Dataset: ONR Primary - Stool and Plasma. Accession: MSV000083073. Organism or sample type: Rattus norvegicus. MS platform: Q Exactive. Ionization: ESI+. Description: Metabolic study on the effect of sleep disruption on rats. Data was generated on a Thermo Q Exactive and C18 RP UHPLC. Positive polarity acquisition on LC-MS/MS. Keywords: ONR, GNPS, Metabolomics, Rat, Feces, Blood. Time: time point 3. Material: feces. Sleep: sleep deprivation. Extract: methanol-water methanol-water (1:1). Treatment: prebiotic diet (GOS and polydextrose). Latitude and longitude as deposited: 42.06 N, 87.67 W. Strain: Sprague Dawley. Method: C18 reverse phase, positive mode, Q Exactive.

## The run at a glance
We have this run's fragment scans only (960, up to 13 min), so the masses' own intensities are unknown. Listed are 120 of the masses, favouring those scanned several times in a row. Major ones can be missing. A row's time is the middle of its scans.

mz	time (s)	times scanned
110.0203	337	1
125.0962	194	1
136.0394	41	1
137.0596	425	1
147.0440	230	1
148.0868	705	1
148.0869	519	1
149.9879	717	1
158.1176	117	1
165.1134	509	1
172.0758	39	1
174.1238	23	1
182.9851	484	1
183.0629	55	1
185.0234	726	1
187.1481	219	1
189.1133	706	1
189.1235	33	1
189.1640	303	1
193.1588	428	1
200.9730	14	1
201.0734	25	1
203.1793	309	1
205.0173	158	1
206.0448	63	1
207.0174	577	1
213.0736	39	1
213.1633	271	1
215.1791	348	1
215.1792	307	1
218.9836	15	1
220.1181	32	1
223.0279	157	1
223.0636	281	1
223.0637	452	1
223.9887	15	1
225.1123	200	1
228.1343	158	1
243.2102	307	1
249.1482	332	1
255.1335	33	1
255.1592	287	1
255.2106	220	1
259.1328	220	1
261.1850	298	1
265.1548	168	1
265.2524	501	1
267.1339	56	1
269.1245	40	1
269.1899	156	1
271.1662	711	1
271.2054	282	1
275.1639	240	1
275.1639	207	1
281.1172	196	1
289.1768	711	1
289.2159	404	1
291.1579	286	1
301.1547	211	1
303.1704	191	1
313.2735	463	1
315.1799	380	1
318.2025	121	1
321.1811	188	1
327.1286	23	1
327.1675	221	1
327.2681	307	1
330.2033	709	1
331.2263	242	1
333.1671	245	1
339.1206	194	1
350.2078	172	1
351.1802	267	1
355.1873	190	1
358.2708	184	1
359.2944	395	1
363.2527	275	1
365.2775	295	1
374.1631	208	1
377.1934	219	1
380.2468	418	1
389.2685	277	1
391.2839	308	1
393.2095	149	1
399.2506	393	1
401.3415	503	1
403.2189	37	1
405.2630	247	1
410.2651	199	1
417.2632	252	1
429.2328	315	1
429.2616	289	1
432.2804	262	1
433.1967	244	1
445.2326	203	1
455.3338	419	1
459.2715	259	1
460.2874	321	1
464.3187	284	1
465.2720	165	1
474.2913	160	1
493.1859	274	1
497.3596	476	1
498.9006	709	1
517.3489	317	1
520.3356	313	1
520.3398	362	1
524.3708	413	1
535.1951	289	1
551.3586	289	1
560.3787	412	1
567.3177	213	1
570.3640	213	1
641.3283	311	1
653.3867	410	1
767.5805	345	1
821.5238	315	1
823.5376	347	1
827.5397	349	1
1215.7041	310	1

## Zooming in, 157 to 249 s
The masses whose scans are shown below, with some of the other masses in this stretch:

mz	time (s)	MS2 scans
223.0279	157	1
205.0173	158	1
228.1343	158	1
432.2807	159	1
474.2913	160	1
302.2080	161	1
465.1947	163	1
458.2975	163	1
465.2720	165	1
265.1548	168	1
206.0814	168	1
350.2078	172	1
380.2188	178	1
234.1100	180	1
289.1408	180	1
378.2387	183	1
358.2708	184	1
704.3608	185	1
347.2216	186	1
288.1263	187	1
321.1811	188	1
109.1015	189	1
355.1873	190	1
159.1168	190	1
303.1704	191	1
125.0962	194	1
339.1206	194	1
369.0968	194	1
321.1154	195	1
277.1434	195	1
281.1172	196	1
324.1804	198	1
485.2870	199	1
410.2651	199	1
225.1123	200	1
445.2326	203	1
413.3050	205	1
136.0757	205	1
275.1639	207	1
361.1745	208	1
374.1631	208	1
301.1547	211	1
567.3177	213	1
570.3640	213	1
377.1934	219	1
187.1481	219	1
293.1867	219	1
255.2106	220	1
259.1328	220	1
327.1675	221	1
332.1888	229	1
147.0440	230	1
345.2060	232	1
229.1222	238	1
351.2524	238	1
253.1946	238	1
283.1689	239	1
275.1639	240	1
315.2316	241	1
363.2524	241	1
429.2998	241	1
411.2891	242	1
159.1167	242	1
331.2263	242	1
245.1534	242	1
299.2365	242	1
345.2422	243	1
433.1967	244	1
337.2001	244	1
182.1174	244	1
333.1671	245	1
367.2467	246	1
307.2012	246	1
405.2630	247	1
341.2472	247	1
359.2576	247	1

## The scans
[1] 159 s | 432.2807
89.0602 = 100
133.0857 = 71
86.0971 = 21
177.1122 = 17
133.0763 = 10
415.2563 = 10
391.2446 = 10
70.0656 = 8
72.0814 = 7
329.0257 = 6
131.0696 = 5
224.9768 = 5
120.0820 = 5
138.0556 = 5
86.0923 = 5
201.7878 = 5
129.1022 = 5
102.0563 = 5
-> The ion is C18H42NO10+. (p = 1.00). Class: Organooxygen compounds.
Annotated peaks:
  m/z 177.1122 C8H17O4+
  m/z 133.0857 C6H13O3+
  m/z 131.0696 C6H11O3+
  m/z 89.0602 C4H9O2+

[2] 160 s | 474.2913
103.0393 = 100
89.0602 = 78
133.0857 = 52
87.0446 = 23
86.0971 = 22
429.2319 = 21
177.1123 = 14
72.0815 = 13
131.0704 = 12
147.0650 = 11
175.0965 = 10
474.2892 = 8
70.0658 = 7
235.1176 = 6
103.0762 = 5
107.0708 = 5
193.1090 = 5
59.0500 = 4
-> The ion is C20H44NO11+. (p = 0.96).
Annotated peaks:
  m/z 474.2892 C20H44NO11+ (precursor)
  m/z 235.1176 C10H19O6+
  m/z 177.1123 C8H17O4+
  m/z 175.0965 C8H15O4+
  m/z 147.0650 C6H11O4+
  m/z 133.0857 C6H13O3+
  m/z 131.0704 C6H11O3+
  m/z 107.0708 C4H11O3+
  m/z 103.0762 C5H11O2+
  m/z 103.0393 C4H7O3+
  m/z 89.0602 C4H9O2+
  m/z 87.0446 C4H7O2+
  m/z 59.0500 C3H7O+

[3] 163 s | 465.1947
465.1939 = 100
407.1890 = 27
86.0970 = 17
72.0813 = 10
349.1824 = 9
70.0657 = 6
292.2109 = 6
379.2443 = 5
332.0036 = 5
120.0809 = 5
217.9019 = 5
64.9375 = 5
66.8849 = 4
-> By mass alone: 120.0809 C8H10N+, 86.0970 C5H12N+, 72.0813 C4H10N+, 70.0657 C4H8N+.

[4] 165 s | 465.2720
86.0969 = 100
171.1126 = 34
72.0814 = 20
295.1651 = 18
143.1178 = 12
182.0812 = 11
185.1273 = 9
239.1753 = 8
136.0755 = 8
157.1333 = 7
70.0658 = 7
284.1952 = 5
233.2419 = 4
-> Ion C23H37N4O6+, likely [M+H]+ of C23H36N4O6; structure open. (p = 0.98). Class: Polypeptides.
Annotated peaks:
  m/z 295.1651 C15H23N2O4+
  m/z 239.1753 C13H23N2O2+
  m/z 182.0812 C9H12NO3+
  m/z 171.1126 C8H15N2O2+
  m/z 157.1333 C8H17N2O+
  m/z 143.1178 C7H15N2O+
  m/z 136.0755 C8H10NO+
  m/z 86.0969 C5H12N+
  m/z 72.0814 C4H10N+
  m/z 70.0658 C4H8N+

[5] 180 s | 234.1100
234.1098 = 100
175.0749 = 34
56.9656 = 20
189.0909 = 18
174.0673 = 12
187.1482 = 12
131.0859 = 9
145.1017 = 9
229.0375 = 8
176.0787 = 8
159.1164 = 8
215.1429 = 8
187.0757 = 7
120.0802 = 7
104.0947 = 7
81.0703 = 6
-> The ion is C11H17NNaO3+. Another ion of the same compound would help confirm this.

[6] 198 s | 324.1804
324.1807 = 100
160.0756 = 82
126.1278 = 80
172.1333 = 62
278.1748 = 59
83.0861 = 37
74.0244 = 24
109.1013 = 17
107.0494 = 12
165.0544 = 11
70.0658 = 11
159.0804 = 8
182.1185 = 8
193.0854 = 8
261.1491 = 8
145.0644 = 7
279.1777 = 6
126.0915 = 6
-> Ion C17H26NO5+, likely [M+H]+ of C17H25NO5; structure open. (p = 0.96). Class: Carboxylic acids and derivatives.
Annotated peaks:
  m/z 324.1807 C17H26NO5+ (precursor)
  m/z 278.1748 C16H24NO3+
  m/z 261.1491 C16H21O3+
  m/z 193.0854 C11H13O3+
  m/z 182.1185 C10H16NO2+
  m/z 172.1333 C9H18NO2+
  m/z 165.0544 C9H9O3+
  m/z 160.0756 C10H10NO+
  m/z 159.0804 C11H11O+
  m/z 145.0644 C10H9O+
  m/z 126.1278 C8H16N+
  m/z 126.0915 C7H12NO+
  m/z 109.1013 C8H13+
  m/z 107.0494 C7H7O+
  m/z 83.0861 C6H11+
  m/z 74.0244 C2H4NO2+
  m/z 70.0658 C4H8N+

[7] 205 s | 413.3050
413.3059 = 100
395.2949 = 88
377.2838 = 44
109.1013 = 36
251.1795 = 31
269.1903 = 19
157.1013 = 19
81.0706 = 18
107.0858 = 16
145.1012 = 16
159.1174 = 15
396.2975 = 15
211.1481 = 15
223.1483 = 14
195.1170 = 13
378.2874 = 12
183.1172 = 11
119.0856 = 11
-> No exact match. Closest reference: Anhydroscymnol, CC(CCC1OCC1CO)C1CCC2C3C(O)CC4CC(O)CCC4(C)C3CC(O)C12C ([M+H-2H2O]+ 415.3207), shifted by -2.0157 (-H2). Ion formula C27H41O3+. The scaffold is a hypothesis.
Annotated peaks:
  m/z 413.3059 C27H41O3+ (precursor)
  m/z 395.2949 C27H39O2+
  m/z 377.2838 C27H37O+
  m/z 269.1903 C19H25O+
  m/z 251.1795 C19H23+
  m/z 223.1483 C17H19+
  m/z 211.1481 C16H19+
  m/z 195.1170 C15H15+
  m/z 183.1172 C14H15+
  m/z 159.1174 C12H15+
  m/z 157.1013 C12H13+
  m/z 145.1012 C11H13+
  m/z 119.0856 C9H11+
  m/z 109.1013 C8H13+
  m/z 107.0858 C8H11+

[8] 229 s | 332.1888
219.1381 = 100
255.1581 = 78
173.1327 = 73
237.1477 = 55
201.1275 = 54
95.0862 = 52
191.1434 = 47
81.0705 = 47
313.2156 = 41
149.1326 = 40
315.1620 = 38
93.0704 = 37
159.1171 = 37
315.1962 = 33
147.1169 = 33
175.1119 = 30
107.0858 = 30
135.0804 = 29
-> The ion is C16H30NO4S+. (p = 0.90).
Annotated peaks:
  m/z 315.1620 C16H27O4S+
  m/z 219.1381 C14H19O2+
  m/z 201.1275 C14H17O+
  m/z 191.1434 C13H19O+
  m/z 175.1119 C12H15O+
  m/z 173.1327 C13H17+
  m/z 159.1171 C12H15+
  m/z 149.1326 C11H17+
  m/z 147.1169 C11H15+
  m/z 135.0804 C9H11O+
  m/z 107.0858 C8H11+
  m/z 95.0862 C7H11+
  m/z 93.0704 C7H9+
  m/z 81.0705 C6H9+

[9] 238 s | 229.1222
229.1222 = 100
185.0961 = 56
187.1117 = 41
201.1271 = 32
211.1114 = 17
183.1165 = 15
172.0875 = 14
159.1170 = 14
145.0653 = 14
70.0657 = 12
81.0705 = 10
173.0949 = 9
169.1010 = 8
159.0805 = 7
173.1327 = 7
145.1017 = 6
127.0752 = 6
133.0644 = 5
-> Precursor ion composition C15H17O2+; no structure assigned.
Annotated peaks:
  m/z 229.1222 C15H17O2+ (precursor)
  m/z 211.1114 C15H15O+
  m/z 201.1271 C14H17O+
  m/z 187.1117 C13H15O+
  m/z 185.0961 C13H13O+
  m/z 183.1165 C14H15+
  m/z 173.1327 C13H17+
  m/z 169.1010 C13H13+
  m/z 159.1170 C12H15+
  m/z 159.0805 C11H11O+
  m/z 145.1017 C11H13+
  m/z 145.0653 C10H9O+
  m/z 133.0644 C9H9O+
  m/z 127.0752 C7H11O2+
  m/z 81.0705 C6H9+

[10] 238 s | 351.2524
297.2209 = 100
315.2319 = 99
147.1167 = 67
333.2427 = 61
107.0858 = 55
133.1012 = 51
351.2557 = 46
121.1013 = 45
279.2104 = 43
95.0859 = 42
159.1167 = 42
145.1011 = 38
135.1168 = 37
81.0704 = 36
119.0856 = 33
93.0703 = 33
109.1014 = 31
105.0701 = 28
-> Ion C21H35O4+, likely [M+H]+ of C21H34O4; structure open. (p = 0.95). Class: Steroids and steroid derivatives.
Chance of each structure for C21H34O4 [M+H]+:
  30% 3alpha,20alpha,21-Trihydroxy-5beta-pregnane-11-one, CC12CC(=O)C3C(CCC4CC(O)CCC43C)C1CCC2C(O)CO
  7% Pregnanetriolone, CC(O)C1(O)CCC2C3CCC4CC(O)CCC4(C)C3C(=O)CC21C
  63% not listed
Annotated peaks:
  m/z 351.2557 C21H35O4+ (precursor)
  m/z 333.2427 C21H33O3+
  m/z 315.2319 C21H31O2+
  m/z 297.2209 C21H29O+
  m/z 279.2104 C21H27+
  m/z 159.1167 C12H15+
  m/z 147.1167 C11H15+
  m/z 145.1011 C11H13+
  m/z 135.1168 C10H15+
  m/z 133.1012 C10H13+
  m/z 121.1013 C9H13+
  m/z 119.0856 C9H11+
  m/z 109.1014 C8H13+
  m/z 107.0858 C8H11+
  m/z 105.0701 C8H9+
  m/z 95.0859 C7H11+
  m/z 93.0703 C7H9+
  m/z 81.0704 C6H9+

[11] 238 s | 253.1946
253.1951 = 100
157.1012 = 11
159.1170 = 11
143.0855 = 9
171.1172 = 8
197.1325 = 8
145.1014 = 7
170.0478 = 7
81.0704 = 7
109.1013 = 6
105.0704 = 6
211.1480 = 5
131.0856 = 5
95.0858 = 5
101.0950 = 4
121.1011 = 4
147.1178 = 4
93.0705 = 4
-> The ion is C19H25+. (p = 1.00).
Chance of each structure:
  10% CC12CCC(O)CC1=CCC1C2CCC23CC2=CCC13 as [M+H-H2O]+
  8% Dehydroepiandrosterone, CC12CCC3C(CC=C4CC(O)CCC43C)C1CCC2=O as [M+H-2H2O]+
  3% CC12C=CCC1C1C(O)C=C3CC(O)CCC3(C)C1CC2 as [M+H-2H2O]+ (in silico)
  79% not listed
Annotated peaks:
  m/z 253.1951 C19H25+ (precursor)
  m/z 211.1480 C16H19+
  m/z 197.1325 C15H17+
  m/z 171.1172 C13H15+
  m/z 159.1170 C12H15+
  m/z 157.1012 C12H13+
  m/z 147.1178 C11H15+
  m/z 145.1014 C11H13+
  m/z 143.0855 C11H11+
  m/z 131.0856 C10H11+
  m/z 121.1011 C9H13+
  m/z 109.1013 C8H13+
  m/z 105.0704 C8H9+
  m/z 95.0858 C7H11+
  m/z 93.0705 C7H9+
  m/z 81.0704 C6H9+

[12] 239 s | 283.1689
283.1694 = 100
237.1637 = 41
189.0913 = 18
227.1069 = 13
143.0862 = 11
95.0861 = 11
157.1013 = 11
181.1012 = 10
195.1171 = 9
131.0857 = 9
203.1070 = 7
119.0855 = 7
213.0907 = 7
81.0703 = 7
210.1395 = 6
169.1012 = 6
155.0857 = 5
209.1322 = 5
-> The ion is C19H23O2+. (p = 0.90).
Annotated peaks:
  m/z 283.1694 C19H23O2+ (precursor)
  m/z 237.1637 C18H21+
  m/z 227.1069 C15H15O2+
  m/z 213.0907 C14H13O2+
  m/z 209.1322 C16H17+
  m/z 203.1070 C13H15O2+
  m/z 195.1171 C15H15+
  m/z 189.0913 C12H13O2+
  m/z 181.1012 C14H13+
  m/z 169.1012 C13H13+
  m/z 157.1013 C12H13+
  m/z 155.0857 C12H11+
  m/z 143.0862 C11H11+
  m/z 131.0857 C10H11+
  m/z 119.0855 C9H11+
  m/z 95.0861 C7H11+
  m/z 81.0703 C6H9+

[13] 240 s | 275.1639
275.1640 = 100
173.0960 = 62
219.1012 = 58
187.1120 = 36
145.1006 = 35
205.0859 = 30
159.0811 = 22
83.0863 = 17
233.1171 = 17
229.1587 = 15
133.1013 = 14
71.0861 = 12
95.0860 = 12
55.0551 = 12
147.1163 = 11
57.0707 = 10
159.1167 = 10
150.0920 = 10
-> Level 4: C17H23O3+.
Annotated peaks:
  m/z 275.1640 C17H23O3+ (precursor)
  m/z 233.1171 C14H17O3+
  m/z 229.1587 C16H21O+
  m/z 219.1012 C13H15O3+
  m/z 205.0859 C12H13O3+
  m/z 187.1120 C13H15O+
  m/z 173.0960 C12H13O+
  m/z 159.1167 C12H15+
  m/z 159.0811 C11H11O+
  m/z 147.1163 C11H15+
  m/z 145.1006 C11H13+
  m/z 133.1013 C10H13+
  m/z 95.0860 C7H11+
  m/z 83.0863 C6H11+
  m/z 71.0861 C5H11+
  m/z 57.0707 C4H9+
  m/z 55.0551 C4H7+

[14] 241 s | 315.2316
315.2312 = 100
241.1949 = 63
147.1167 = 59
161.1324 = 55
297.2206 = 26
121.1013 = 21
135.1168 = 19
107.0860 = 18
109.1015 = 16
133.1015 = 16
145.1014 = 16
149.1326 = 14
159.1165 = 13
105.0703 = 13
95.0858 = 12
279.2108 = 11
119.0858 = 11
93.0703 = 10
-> Appears at about the same time as scan 10, and the two masses fit one molecule, C21H34O4, as [M+H]+ there and [M+H-2H2O]+ here. The ion is then C21H31O2+.
Annotated peaks:
  m/z 315.2312 C21H31O2+ (precursor)
  m/z 279.2108 C21H27+
  m/z 241.1949 C18H25+
  m/z 161.1324 C12H17+
  m/z 159.1165 C12H15+
  m/z 149.1326 C11H17+
  m/z 147.1167 C11H15+
  m/z 145.1014 C11H13+
  m/z 135.1168 C10H15+
  m/z 133.1015 C10H13+
  m/z 121.1013 C9H13+
  m/z 119.0858 C9H11+
  m/z 109.1015 C8H13+
  m/z 107.0860 C8H11+
  m/z 105.0703 C8H9+
  m/z 95.0858 C7H11+
  m/z 93.0703 C7H9+

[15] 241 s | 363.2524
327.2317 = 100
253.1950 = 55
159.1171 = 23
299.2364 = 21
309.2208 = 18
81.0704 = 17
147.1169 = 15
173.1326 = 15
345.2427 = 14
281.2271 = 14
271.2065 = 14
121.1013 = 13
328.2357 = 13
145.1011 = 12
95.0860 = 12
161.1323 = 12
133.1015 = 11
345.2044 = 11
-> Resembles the [M+H-H2O]+ spectrum of Muricholic acid (CC(CCC(=O)O)C1CCC2C3C(O)C(O)C4CC(O)CCC4(C)C3CCC12C, m/z 391.2843); the precursor differs by -C2H4. That gives C22H35O4+. The scaffold is a hypothesis.
Annotated peaks:
  m/z 345.2427 C22H33O3+
  m/z 327.2317 C22H31O2+
  m/z 309.2208 C22H29O+
  m/z 281.2271 C21H29+
  m/z 173.1326 C13H17+
  m/z 161.1323 C12H17+
  m/z 159.1171 C12H15+
  m/z 147.1169 C11H15+
  m/z 145.1011 C11H13+
  m/z 133.1015 C10H13+
  m/z 121.1013 C9H13+
  m/z 95.0860 C7H11+
  m/z 81.0704 C6H9+

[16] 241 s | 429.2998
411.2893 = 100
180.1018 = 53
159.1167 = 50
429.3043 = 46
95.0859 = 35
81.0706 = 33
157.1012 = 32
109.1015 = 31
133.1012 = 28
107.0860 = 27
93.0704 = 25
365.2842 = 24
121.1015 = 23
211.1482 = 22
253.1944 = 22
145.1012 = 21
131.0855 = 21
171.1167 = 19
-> The ion is C27H41O4+. (p = 1.00). Class: Steroids and steroid derivatives.
Annotated peaks:
  m/z 429.3043 C27H41O4+ (precursor)
  m/z 411.2893 C27H39O3+
  m/z 365.2842 C26H37O+
  m/z 211.1482 C16H19+
  m/z 171.1167 C13H15+
  m/z 159.1167 C12H15+
  m/z 157.1012 C12H13+
  m/z 145.1012 C11H13+
  m/z 133.1012 C10H13+
  m/z 131.0855 C10H11+
  m/z 121.1015 C9H13+
  m/z 109.1015 C8H13+
  m/z 107.0860 C8H11+
  m/z 95.0859 C7H11+
  m/z 93.0704 C7H9+
  m/z 81.0706 C6H9+

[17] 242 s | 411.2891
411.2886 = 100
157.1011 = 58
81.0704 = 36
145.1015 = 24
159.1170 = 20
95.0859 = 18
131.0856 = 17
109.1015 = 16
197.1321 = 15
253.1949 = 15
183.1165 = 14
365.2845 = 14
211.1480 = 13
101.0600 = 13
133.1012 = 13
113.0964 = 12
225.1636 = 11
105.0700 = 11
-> The ion is C27H39O3+. (p = 1.00). Class: Steroids and steroid derivatives.
Annotated peaks:
  m/z 411.2886 C27H39O3+ (precursor)
  m/z 365.2845 C26H37O+
  m/z 253.1949 C19H25+
  m/z 225.1636 C17H21+
  m/z 211.1480 C16H19+
  m/z 197.1321 C15H17+
  m/z 183.1165 C14H15+
  m/z 159.1170 C12H15+
  m/z 157.1011 C12H13+
  m/z 145.1015 C11H13+
  m/z 133.1012 C10H13+
  m/z 131.0856 C10H11+
  m/z 113.0964 C7H13O+
  m/z 109.1015 C8H13+
  m/z 105.0700 C8H9+
  m/z 101.0600 C5H9O2+
  m/z 95.0859 C7H11+
  m/z 81.0704 C6H9+

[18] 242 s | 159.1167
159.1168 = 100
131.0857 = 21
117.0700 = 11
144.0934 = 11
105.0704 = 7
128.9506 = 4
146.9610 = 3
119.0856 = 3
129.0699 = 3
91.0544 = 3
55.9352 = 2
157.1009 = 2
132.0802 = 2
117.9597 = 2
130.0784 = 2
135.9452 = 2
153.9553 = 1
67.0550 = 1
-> The ion is C12H15+. (p = 1.00).
Chance of each structure for C12H16O [M+H-H2O]+:
  9% 4,6-dimethyl-1,2,3,4-tetrahydronaphthalen-1-ol, Cc1ccc2c(c1)C(C)CCC2O
  9% 1,6-dimethyl-3,4-dihydro-2H-naphthalen-1-ol, Cc1ccc2c(c1)CCCC2(C)O
  5% 4,5-dimethyl-1,2,3,4-tetrahydronaphthalen-1-ol, Cc1cccc2c1C(C)CCC2O
  3% 2,2,5-trimethyl-1,3-dihydroinden-1-ol, Cc1ccc2c(c1)CC(C)(C)C2O
  74% not listed
Annotated peaks:
  m/z 159.1168 C12H15+ (precursor)
  m/z 144.0934 C11H12+•
  m/z 131.0857 C10H11+
  m/z 129.0699 C10H9+
  m/z 119.0856 C9H11+
  m/z 117.0700 C9H9+
  m/z 105.0704 C8H9+
  m/z 91.0544 C7H7+
  m/z 67.0550 C5H7+

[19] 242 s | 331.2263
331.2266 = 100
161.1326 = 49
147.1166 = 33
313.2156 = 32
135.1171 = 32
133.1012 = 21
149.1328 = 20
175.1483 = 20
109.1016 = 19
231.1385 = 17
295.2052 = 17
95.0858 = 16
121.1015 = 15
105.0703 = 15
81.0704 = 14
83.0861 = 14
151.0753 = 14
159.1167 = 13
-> The ion is C21H31O3+. (p = 0.99). Class: Steroids and steroid derivatives.
Annotated peaks:
  m/z 331.2266 C21H31O3+ (precursor)
  m/z 313.2156 C21H29O2+
  m/z 295.2052 C21H27O+
  m/z 231.1385 C15H19O2+
  m/z 175.1483 C13H19+
  m/z 161.1326 C12H17+
  m/z 159.1167 C12H15+
  m/z 151.0753 C9H11O2+
  m/z 149.1328 C11H17+
  m/z 147.1166 C11H15+
  m/z 135.1171 C10H15+
  m/z 133.1012 C10H13+
  m/z 121.1015 C9H13+
  m/z 109.1016 C8H13+
  m/z 105.0703 C8H9+
  m/z 95.0858 C7H11+
  m/z 83.0861 C6H11+
  m/z 81.0704 C6H9+

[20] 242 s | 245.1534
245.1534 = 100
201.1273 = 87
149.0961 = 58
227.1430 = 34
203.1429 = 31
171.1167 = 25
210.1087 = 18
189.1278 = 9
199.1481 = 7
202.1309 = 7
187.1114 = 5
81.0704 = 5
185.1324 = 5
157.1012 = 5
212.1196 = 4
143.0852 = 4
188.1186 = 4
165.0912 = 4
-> The ion is C16H21O2+. (p = 1.00).
Annotated peaks:
  m/z 245.1534 C16H21O2+ (precursor)
  m/z 227.1430 C16H19O+
  m/z 203.1429 C14H19O+
  m/z 201.1273 C14H17O+
  m/z 199.1481 C15H19+
  m/z 189.1278 C13H17O+
  m/z 187.1114 C13H15O+
  m/z 185.1324 C14H17+
  m/z 171.1167 C13H15+
  m/z 165.0912 C10H13O2+
  m/z 157.1012 C12H13+
  m/z 149.0961 C10H13O+
  m/z 143.0852 C11H11+
  m/z 81.0704 C6H9+

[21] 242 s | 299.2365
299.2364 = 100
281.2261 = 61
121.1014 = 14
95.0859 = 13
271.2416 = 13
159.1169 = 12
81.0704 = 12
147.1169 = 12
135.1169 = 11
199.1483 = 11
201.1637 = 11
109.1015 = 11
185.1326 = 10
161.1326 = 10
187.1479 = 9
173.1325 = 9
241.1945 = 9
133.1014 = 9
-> The ion is C21H31O+. (p = 1.00). Class: Steroids and steroid derivatives.
Annotated peaks:
  m/z 299.2364 C21H31O+ (precursor)
  m/z 281.2261 C21H29+
  m/z 271.2416 C20H31+
  m/z 201.1637 C15H21+
  m/z 199.1483 C15H19+
  m/z 187.1479 C14H19+
  m/z 185.1326 C14H17+
  m/z 173.1325 C13H17+
  m/z 161.1326 C12H17+
  m/z 159.1169 C12H15+
  m/z 147.1169 C11H15+
  m/z 135.1169 C10H15+
  m/z 133.1014 C10H13+
  m/z 121.1014 C9H13+
  m/z 109.1015 C8H13+
  m/z 95.0859 C7H11+
  m/z 81.0704 C6H9+

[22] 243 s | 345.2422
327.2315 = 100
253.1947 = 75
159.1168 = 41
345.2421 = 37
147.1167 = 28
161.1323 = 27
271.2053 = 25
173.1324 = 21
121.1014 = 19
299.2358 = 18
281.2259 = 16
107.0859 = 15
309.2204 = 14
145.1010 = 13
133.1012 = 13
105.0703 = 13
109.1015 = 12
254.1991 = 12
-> The ion is C22H33O3+. (p = 1.00).
Chance of each structure:
  17% Dinorhyocholic acid, CC(C(=O)O)C1CCC2C3C(O)C(O)C4CC(O)CCC4(C)C3CCC12C as [M+H-2H2O]+
  9% CC1C(=O)OC2CC3C4CCC5CC6OC6CC5(C)C4CCC3(C)C21 as [M+H]+
  7% CC1C(=O)OC2CC3C4CCC5CC(O)C(O)CC5(C)C4CCC3(C)C21 as [M+H-H2O]+
  4% CC(C(=O)O)C1CCC2C3CC(=O)C45CC4CCC5(C)C3CCC12C as [M+H]+
  4% CC1C(=O)OC2CC3C4CCC5CC(=O)CCC5(C)C4CCC3(C)C21 as [M+H]+
  59% not listed
Annotated peaks:
  m/z 345.2421 C22H33O3+ (precursor)
  m/z 327.2315 C22H31O2+
  m/z 281.2259 C21H29+
  m/z 271.2053 C19H27O+
  m/z 253.1947 C19H25+
  m/z 173.1324 C13H17+
  m/z 161.1323 C12H17+
  m/z 159.1168 C12H15+
  m/z 147.1167 C11H15+
  m/z 145.1010 C11H13+
  m/z 133.1012 C10H13+
  m/z 121.1014 C9H13+
  m/z 109.1015 C8H13+
  m/z 107.0859 C8H11+
  m/z 105.0703 C8H9+

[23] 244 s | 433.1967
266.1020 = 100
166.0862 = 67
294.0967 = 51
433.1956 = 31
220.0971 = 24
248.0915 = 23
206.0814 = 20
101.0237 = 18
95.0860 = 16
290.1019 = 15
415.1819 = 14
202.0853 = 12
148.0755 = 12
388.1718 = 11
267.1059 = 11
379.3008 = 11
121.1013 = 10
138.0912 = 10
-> The ion is C22H29N2O7+. (p = 0.92).
Annotated peaks:
  m/z 433.1956 C22H29N2O7+ (precursor)
  m/z 294.0967 C14H16NO6+
  m/z 290.1019 C15H16NO5+
  m/z 266.1020 C13H16NO5+
  m/z 248.0915 C13H14NO4+
  m/z 220.0971 C12H14NO3+
  m/z 206.0814 C11H12NO3+
  m/z 166.0862 C9H12NO2+
  m/z 148.0755 C9H10NO+
  m/z 138.0912 C8H12NO+
  m/z 121.1013 C9H13+
  m/z 101.0237 C4H5O3+
  m/z 95.0860 C7H11+

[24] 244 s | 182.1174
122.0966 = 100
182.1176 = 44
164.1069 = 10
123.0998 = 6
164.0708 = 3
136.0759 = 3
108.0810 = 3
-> The ion is C10H16NO2+. (p = 1.00).
Annotated peaks:
  m/z 182.1176 C10H16NO2+ (precursor)
  m/z 164.1069 C10H14NO+
  m/z 122.0966 C8H12N+

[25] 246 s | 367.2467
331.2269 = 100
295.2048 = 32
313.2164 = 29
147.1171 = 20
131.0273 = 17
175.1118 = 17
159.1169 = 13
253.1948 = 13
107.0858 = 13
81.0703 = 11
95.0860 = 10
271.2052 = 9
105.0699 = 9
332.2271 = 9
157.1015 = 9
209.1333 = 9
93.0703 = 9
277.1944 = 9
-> Ion C21H35O5+, likely [M+H]+ of C21H34O5; structure open. (p = 0.93). Class: Steroids and steroid derivatives.
Chance of each structure for C21H34O5 [M+H]+:
  19% Cortolone, CC12CCC(O)CC1CCC1C2C(=O)CC2(C)C1CCC2(O)C(O)CO
  3% CC12CC(=O)C3C(CCC4C(O)C(O)CCC43C)C1CCC2C(O)CO (in silico)
  78% not listed
Annotated peaks:
  m/z 331.2269 C21H31O3+
  m/z 313.2164 C21H29O2+
  m/z 271.2052 C19H27O+
  m/z 253.1948 C19H25+
  m/z 175.1118 C12H15O+
  m/z 159.1169 C12H15+
  m/z 157.1015 C12H13+
  m/z 147.1171 C11H15+
  m/z 107.0858 C8H11+
  m/z 105.0699 C8H9+
  m/z 95.0860 C7H11+
  m/z 93.0703 C7H9+
  m/z 81.0703 C6H9+

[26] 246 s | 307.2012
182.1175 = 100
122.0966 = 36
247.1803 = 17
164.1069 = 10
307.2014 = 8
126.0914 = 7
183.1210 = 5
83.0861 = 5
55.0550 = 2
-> Tentative composition C17H27N2O3+. (p = 0.51).
Annotated peaks:
  m/z 307.2014 C17H27N2O3+ (precursor)
  m/z 247.1803 C15H23N2O+
  m/z 182.1175 C10H16NO2+
  m/z 164.1069 C10H14NO+
  m/z 126.0914 C7H12NO+
  m/z 122.0966 C8H12N+
  m/z 83.0861 C6H11+

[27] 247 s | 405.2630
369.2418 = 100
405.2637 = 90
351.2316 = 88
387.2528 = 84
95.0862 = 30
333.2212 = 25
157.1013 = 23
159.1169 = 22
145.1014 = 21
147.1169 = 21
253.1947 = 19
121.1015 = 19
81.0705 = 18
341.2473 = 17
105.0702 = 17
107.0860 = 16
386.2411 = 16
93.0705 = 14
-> Ion C24H37O5+, likely [M+H]+ of C24H36O5; structure open. (p = 0.82). Class: Steroids and steroid derivatives.
Chance of each structure for C24H36O5 [M+H]+:
  15% 12alpha-hydroxy-3,7-diketocholanic acid, CC(CCC(=O)O)C1CCC2C3C(=O)CC4CC(=O)CCC4(C)C3CC(O)C12C
  9% 3alpha,12alpha-Dihydroxy-6-oxo-5beta-chol-7-en-24-oic Acid, CC(CCC(=O)O)C1CCC2C3=CC(=O)C4CC(O)CCC4(C)C3CC(O)C21C
  4% 6,7-diketolithocholic acid, CC(CCC(=O)O)C1CCC2C3C(=O)C(=O)C4CC(O)CCC4(C)C3CCC12C
  4% 3alpha-Hydroxy-1,7-dioxo-5beta-cholan-24-oic Acid, CC(CCC(=O)O)C1CCC2C3C(=O)CC4CC(O)CC(=O)C4(C)C3CCC12C
  3% 2beta,3beta-Dihydroxy-6-oxo-5alpha-chol-7-en-24-oic acid, CC(CCC(=O)O)C1CCC2C3=CC(=O)C4CC(O)C(O)CC4(C)C3CCC21C
  65% not listed
Annotated peaks:
  m/z 405.2637 C24H37O5+ (precursor)
  m/z 387.2528 C24H35O4+
  m/z 369.2418 C24H33O3+
  m/z 351.2316 C24H31O2+
  m/z 341.2473 C23H33O2+
  m/z 333.2212 C24H29O+
  m/z 253.1947 C19H25+
  m/z 159.1169 C12H15+
  m/z 157.1013 C12H13+
  m/z 147.1169 C11H15+
  m/z 145.1014 C11H13+
  m/z 121.1015 C9H13+
  m/z 107.0860 C8H11+
  m/z 105.0702 C8H9+
  m/z 95.0862 C7H11+
  m/z 93.0705 C7H9+
  m/z 81.0705 C6H9+

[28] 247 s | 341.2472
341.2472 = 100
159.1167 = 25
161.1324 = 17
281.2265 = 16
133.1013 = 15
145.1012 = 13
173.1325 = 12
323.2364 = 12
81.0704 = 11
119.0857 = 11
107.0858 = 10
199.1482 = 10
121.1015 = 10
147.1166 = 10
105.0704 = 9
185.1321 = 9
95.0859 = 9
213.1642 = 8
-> The ion is C23H33O2+. (p = 1.00). Class: Steroids and steroid derivatives.
Annotated peaks:
  m/z 341.2472 C23H33O2+ (precursor)
  m/z 323.2364 C23H31O+
  m/z 281.2265 C21H29+
  m/z 213.1642 C16H21+
  m/z 199.1482 C15H19+
  m/z 185.1321 C14H17+
  m/z 173.1325 C13H17+
  m/z 161.1324 C12H17+
  m/z 159.1167 C12H15+
  m/z 147.1166 C11H15+
  m/z 145.1012 C11H13+
  m/z 133.1013 C10H13+
  m/z 121.1015 C9H13+
  m/z 119.0857 C9H11+
  m/z 107.0858 C8H11+
  m/z 105.0704 C8H9+
  m/z 95.0859 C7H11+
  m/z 81.0704 C6H9+

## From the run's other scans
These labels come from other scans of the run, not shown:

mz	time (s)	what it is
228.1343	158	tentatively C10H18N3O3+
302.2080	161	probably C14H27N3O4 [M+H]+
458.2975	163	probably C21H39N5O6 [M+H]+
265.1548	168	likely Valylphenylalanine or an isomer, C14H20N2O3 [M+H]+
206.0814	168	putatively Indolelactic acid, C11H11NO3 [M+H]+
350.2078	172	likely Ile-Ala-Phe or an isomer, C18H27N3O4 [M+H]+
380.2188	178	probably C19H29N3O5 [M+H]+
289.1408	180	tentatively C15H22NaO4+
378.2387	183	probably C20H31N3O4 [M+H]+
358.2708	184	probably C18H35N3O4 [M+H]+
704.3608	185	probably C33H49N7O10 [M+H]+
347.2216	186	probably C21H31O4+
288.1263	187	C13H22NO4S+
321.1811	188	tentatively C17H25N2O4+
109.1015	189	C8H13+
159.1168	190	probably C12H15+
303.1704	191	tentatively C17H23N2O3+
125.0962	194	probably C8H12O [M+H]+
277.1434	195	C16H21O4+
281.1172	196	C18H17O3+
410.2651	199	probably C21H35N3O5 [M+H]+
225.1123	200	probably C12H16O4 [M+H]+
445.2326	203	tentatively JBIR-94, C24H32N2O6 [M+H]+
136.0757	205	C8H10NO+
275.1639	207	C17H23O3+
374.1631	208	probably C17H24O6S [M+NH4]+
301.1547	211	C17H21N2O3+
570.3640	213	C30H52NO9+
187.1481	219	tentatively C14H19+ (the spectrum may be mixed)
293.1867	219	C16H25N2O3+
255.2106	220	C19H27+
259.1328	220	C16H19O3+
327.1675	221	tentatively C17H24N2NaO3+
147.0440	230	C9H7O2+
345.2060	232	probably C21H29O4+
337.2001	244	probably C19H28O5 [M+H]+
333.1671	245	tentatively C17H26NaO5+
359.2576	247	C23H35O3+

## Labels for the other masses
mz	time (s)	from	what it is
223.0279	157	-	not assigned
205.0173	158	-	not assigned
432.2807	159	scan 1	C18H42NO10+
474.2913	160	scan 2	C20H44NO11+
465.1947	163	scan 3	not assigned
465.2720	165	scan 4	probably C23H36N4O6 [M+H]+
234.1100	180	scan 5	probably C11H17NNaO3+
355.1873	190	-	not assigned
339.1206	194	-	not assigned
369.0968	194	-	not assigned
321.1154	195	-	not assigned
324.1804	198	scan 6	probably C17H25NO5 [M+H]+
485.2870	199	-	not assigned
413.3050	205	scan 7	C27H41O3+
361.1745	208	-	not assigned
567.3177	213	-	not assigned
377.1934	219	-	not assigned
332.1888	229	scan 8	C16H30NO4S+
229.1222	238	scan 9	C15H17O2+
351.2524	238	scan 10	probably C21H34O4 [M+H]+
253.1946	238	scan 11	C19H25+
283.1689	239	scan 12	C19H23O2+
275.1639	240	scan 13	C17H23O3+
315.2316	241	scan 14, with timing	probably [M+H-2H2O]+ of the molecule that gives 351.2524 (C21H34O4)
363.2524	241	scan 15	C22H35O4+
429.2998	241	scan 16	C27H41O4+
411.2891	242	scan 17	C27H39O3+
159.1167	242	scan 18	C12H15+
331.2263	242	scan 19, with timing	probably [M+H-2H2O]+ of the molecule that gives 367.2467 (C21H34O5)
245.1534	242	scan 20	C16H21O2+
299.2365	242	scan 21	C21H31O+
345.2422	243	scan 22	C22H33O3+
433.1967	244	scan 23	C22H29N2O7+
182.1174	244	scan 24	C10H16NO2+
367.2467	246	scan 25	probably C21H34O5 [M+H]+
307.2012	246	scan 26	tentatively C17H27N2O3+
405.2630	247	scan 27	probably C24H36O5 [M+H]+
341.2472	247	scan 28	C23H33O2+

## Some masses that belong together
- At 238 s, 2 masses probably come from one molecule, C21H34O4: 351.2524 [M+H]+ and 315.2316 [M+H-2H2O]+.
- At 246 s, 2 masses probably come from one molecule, C21H34O5: 367.2467 [M+H]+ and 331.2263 [M+H-2H2O]+.